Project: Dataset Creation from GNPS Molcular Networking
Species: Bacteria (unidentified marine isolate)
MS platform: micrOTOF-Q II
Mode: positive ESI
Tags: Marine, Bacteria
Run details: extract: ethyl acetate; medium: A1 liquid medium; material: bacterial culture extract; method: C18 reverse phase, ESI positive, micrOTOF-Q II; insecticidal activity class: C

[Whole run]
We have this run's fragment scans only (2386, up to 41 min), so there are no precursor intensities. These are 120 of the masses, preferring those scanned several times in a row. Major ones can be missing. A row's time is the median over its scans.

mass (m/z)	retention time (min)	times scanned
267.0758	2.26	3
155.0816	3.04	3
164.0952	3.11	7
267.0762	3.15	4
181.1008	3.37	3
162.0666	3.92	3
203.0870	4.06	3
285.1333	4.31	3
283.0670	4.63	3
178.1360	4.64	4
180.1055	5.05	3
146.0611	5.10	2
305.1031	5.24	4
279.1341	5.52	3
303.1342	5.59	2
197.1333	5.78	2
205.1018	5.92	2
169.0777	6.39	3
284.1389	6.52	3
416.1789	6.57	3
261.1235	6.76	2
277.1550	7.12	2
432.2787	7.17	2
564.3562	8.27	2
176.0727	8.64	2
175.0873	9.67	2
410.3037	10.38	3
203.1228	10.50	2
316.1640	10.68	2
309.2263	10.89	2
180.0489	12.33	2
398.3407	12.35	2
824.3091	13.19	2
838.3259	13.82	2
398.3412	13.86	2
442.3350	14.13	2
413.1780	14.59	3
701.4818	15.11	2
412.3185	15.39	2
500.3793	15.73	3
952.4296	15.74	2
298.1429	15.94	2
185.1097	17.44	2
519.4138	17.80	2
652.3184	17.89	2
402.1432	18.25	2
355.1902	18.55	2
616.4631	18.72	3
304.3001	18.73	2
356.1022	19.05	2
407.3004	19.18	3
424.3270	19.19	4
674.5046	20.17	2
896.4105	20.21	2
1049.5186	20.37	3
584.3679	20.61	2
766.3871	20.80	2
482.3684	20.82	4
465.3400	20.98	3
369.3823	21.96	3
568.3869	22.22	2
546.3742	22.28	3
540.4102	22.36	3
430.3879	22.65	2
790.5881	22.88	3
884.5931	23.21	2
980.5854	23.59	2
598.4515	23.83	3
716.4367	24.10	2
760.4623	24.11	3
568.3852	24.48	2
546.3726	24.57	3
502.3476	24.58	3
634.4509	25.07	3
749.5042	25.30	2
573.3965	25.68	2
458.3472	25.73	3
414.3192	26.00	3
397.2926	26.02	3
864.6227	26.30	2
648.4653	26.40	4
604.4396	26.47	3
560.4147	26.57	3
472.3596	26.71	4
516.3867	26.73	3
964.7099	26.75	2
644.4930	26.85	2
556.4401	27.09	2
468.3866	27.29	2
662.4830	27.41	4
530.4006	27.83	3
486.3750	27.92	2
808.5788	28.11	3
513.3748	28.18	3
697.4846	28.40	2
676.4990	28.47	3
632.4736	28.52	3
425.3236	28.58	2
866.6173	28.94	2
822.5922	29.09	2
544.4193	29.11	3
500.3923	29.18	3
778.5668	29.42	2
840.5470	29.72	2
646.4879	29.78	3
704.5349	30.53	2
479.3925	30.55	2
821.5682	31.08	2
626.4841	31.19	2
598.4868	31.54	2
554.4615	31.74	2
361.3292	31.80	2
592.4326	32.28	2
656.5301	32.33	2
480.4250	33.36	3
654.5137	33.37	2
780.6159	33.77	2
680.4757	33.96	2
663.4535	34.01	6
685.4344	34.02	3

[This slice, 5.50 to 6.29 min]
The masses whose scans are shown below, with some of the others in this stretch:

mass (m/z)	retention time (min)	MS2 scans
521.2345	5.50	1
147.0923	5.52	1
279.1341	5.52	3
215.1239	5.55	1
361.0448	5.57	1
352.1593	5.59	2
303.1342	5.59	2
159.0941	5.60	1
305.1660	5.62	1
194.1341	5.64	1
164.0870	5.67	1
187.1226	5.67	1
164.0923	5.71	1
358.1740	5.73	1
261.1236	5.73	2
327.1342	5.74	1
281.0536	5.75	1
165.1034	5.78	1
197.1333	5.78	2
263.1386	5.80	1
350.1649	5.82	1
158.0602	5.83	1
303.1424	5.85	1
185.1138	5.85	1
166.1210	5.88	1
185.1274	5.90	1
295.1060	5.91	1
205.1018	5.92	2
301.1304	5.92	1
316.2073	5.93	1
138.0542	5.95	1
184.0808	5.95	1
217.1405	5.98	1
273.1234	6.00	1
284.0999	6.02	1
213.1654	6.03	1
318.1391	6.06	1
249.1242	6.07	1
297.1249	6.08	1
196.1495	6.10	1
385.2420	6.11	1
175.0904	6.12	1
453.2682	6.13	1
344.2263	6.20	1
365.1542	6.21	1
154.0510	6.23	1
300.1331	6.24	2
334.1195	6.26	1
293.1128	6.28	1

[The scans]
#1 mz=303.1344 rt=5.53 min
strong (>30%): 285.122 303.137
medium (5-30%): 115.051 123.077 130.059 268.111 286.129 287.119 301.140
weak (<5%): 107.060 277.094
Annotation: Ion C16H19N2O4+, likely [M+H]+ of C16H18N2O4; structure open. A better scan would help confirm this. Confidence 0.71.
Annotated peaks: 107.060: C6H7N2+ loss of C10H12O4; 115.051: C4H7N2O2+ loss of C12H12O2; 123.077: C3H11N2O3+ loss of C13H8O; 285.122: C16H17N2O3+ loss of H2O

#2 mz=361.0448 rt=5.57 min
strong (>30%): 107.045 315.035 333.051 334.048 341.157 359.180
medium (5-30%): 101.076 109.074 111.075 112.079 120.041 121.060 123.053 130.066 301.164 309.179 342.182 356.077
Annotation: Mass differences fit CO to 333.051, CH2O2 to 315.035.

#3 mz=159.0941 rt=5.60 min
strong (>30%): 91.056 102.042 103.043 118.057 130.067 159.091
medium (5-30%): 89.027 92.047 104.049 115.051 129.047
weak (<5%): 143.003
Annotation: Candidate ion formulas, none certain: C7H15N2S+, score 0.25.

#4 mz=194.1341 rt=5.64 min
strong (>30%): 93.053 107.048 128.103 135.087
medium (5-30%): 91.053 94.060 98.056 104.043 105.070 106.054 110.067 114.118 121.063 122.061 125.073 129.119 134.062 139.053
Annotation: Unknown.

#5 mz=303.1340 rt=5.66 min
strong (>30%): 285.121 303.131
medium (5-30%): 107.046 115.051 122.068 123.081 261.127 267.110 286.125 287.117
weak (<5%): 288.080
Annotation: Ion C16H19N2O4+, likely [M+H]+ of C16H18N2O4; structure open. A better scan would help confirm this. Confidence 0.72.
Annotated peaks: 107.046: C2H7N2O3+ loss of C14H12O; 115.051: C4H7N2O2+ loss of C12H12O2; 123.081: C8H11O+ loss of C8H8N2O3; 267.110: C16H15N2O2+ loss of 2 H2O; 285.121: C16H17N2O3+ loss of H2O; 303.131: precursor

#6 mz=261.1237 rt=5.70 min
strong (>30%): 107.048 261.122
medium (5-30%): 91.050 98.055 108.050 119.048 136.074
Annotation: Level 3: C14H16N2O3 | [M+H]+ | cyclo(tyrosyl-prolyl) or isomer | O=C1C(Cc2ccc(O)cc2)N=C(O)C2CCCN12.
Annotated peaks: 91.050: C2H7N2O2+ loss of C12H10O; 107.048: C7H7O+ loss of C7H10N2O2; 119.048: C8H7O+ loss of C6H10N2O2; 136.074: C8H10NO+ loss of C6H7NO2; 261.122: precursor

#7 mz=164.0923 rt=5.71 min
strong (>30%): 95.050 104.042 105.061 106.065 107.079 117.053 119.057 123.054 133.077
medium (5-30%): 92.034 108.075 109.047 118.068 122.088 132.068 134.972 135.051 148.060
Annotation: No annotation.

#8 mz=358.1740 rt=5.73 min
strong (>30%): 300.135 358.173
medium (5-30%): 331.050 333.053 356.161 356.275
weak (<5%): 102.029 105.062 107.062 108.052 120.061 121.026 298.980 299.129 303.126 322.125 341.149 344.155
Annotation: Candidate ion formulas, none certain: C19H24N3O4+, score 0.42.

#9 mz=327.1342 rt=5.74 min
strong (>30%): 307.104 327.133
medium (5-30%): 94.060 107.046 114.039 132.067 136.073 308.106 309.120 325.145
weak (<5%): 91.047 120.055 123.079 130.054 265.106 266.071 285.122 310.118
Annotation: Mass differences fit H2O to 309.120, C2H2O to 285.122.

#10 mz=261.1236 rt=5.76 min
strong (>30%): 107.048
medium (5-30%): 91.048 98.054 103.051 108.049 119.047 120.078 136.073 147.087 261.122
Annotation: Best ion formula, uncertain: C14H17N2O3+. A better scan would help confirm this. Confidence 0.74.
Annotated peaks: 91.048: C2H7N2O2+ loss of C12H10O; 103.051: C3H7N2O2+ loss of C11H10O; 107.048: C7H7O+ loss of C7H10N2O2; 119.047: C8H7O+ loss of C6H10N2O2; 261.122: precursor
Possible structures for C14H16N2O3 [M+H]+ (probability): cyclo(tyrosyl-prolyl), O=C1NC(Cc2ccc(O)cc2)C(=O)N2CCCC12 13%; not listed 87%

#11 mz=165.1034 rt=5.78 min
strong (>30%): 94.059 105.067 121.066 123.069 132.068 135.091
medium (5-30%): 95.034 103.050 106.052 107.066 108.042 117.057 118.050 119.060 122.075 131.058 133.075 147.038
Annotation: Best ion formula, uncertain: C9H13N2O+. A better scan would help confirm this. Some main peaks are unassigned, so the spectrum may be mixed.

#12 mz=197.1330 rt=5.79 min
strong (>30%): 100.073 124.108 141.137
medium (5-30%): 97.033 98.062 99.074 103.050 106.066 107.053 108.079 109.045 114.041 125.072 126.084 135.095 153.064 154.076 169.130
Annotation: No annotation.

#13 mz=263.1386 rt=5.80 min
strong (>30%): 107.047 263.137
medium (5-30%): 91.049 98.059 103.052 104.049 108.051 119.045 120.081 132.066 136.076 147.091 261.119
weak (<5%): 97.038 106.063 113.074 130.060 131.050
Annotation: Best ion formula, uncertain: C14H19N2O3+. This spectrum alone may not be enough to confirm it.

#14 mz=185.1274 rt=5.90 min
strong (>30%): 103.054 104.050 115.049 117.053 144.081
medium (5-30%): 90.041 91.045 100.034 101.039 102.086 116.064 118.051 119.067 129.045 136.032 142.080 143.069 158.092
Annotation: Unknown.

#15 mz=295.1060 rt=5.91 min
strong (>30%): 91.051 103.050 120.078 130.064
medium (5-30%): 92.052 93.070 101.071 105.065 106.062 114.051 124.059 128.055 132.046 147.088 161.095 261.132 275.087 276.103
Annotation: Fragments with one fitting formula: 101.071 C4H9N2O+, 93.070 C7H9+.

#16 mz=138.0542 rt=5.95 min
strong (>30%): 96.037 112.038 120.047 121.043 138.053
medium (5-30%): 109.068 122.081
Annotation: Best ion formula, uncertain: C7H8NO2+. A better scan would help confirm this.

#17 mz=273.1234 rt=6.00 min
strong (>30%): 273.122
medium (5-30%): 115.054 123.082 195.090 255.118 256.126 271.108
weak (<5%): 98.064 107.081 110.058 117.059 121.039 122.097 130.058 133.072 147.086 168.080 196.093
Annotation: Best ion formula, uncertain: C15H17N2O3+. A better scan would help confirm this.

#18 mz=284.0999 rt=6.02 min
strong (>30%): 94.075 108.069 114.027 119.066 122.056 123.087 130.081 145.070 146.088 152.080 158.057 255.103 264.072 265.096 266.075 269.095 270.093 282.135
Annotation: Mass differences fit C6H8O6 to 108.069.

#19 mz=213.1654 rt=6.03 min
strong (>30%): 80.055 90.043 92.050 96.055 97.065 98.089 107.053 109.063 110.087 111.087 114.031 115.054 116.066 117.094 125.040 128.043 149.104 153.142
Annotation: Mass differences fit C2H4O2 to 153.142.

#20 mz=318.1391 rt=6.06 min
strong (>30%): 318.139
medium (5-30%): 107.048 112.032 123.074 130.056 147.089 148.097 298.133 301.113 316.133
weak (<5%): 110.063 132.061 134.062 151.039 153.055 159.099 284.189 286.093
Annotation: Mass differences fit NH3 to 301.113, HF to 298.133.

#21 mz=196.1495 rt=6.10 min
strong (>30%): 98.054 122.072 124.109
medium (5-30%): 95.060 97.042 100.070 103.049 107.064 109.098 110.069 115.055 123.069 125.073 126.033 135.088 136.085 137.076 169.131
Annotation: Mass differences fit C3H9N to 137.076.

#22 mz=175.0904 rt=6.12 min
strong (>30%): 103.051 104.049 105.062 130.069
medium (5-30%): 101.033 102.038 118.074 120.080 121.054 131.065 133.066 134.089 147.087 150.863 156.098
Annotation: Mass differences fit CH3NO to 130.069.

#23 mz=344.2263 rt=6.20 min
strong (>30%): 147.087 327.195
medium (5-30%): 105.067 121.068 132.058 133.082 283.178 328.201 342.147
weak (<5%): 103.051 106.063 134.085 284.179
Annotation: Best ion formula, uncertain: C14H34NO8+. A better scan would help confirm this.

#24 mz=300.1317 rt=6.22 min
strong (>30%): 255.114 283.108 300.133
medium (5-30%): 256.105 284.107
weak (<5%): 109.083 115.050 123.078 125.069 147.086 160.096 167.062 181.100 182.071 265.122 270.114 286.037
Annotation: Ion C16H18N3O3+, likely [M+H]+ of C16H17N3O3; structure open. A better scan would help confirm this. Confidence 0.89.
Annotated peaks: 115.050: C4H7N2O2+ loss of C12H11NO; 125.069: C6H9N2O+ loss of C10H9NO2; 181.100: C14H13+ loss of C2H5N3O3; 182.071: C11H8N3+ loss of C5H10O3; 255.114: C15H15N2O2+ loss of CH3NO; 256.105: C14H14N3O2+ loss of C2H4O; 283.108: C16H15N2O3+ loss of NH3; 300.133: precursor

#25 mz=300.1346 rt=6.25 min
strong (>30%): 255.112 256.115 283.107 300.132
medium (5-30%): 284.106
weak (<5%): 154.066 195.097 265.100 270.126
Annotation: Ion C16H18N3O3+, likely [M+H]+ of C16H17N3O3; structure open. Confidence 0.94.
Annotated peaks: 154.066: C11H8N+ loss of C5H10N2O3; 255.112: C15H15N2O2+ loss of CH3NO; 283.107: C16H15N2O3+ loss of NH3; 300.132: precursor

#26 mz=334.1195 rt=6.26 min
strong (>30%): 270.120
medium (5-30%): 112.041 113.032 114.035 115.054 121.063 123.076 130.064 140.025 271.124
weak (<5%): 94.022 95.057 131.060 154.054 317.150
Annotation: Fragments with one fitting formula: 113.032 C4H5N2O2+, 112.041 C5H6NO2+.

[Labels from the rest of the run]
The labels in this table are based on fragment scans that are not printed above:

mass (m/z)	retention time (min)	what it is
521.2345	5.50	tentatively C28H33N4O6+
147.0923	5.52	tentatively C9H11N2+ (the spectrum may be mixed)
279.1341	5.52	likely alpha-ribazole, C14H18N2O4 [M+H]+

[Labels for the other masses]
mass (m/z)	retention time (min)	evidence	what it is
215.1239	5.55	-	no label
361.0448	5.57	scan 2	no label
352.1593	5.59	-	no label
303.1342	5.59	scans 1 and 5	probably C16H18N2O4 [M+H]+
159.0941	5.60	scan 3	no label
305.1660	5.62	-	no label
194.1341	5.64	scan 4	no label
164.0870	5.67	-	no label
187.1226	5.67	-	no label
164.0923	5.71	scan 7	no label
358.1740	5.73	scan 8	no label
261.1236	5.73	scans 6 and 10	tentatively cyclo(tyrosyl-prolyl) or an isomer, C14H16N2O3 [M+H]+
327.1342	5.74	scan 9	no label
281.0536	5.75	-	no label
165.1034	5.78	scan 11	tentatively C9H13N2O+ (the spectrum may be mixed)
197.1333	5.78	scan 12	no label
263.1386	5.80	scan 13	tentatively C14H19N2O3+
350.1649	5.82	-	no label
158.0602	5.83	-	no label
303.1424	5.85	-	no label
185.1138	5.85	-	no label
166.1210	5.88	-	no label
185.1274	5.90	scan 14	no label
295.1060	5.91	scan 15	no label
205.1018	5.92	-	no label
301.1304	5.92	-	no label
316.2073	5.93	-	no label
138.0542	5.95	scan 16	tentatively C7H8NO2+
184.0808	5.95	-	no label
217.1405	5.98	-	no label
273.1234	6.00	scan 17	tentatively C15H17N2O3+
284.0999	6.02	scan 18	no label
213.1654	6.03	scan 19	no label
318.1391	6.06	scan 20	no label
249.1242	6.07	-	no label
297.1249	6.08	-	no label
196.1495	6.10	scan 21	no label
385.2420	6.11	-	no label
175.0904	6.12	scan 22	no label
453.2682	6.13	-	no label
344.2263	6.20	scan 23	tentatively C14H34NO8+
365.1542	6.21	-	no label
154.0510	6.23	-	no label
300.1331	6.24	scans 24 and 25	probably C16H17N3O3 [M+H]+
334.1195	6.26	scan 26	no label
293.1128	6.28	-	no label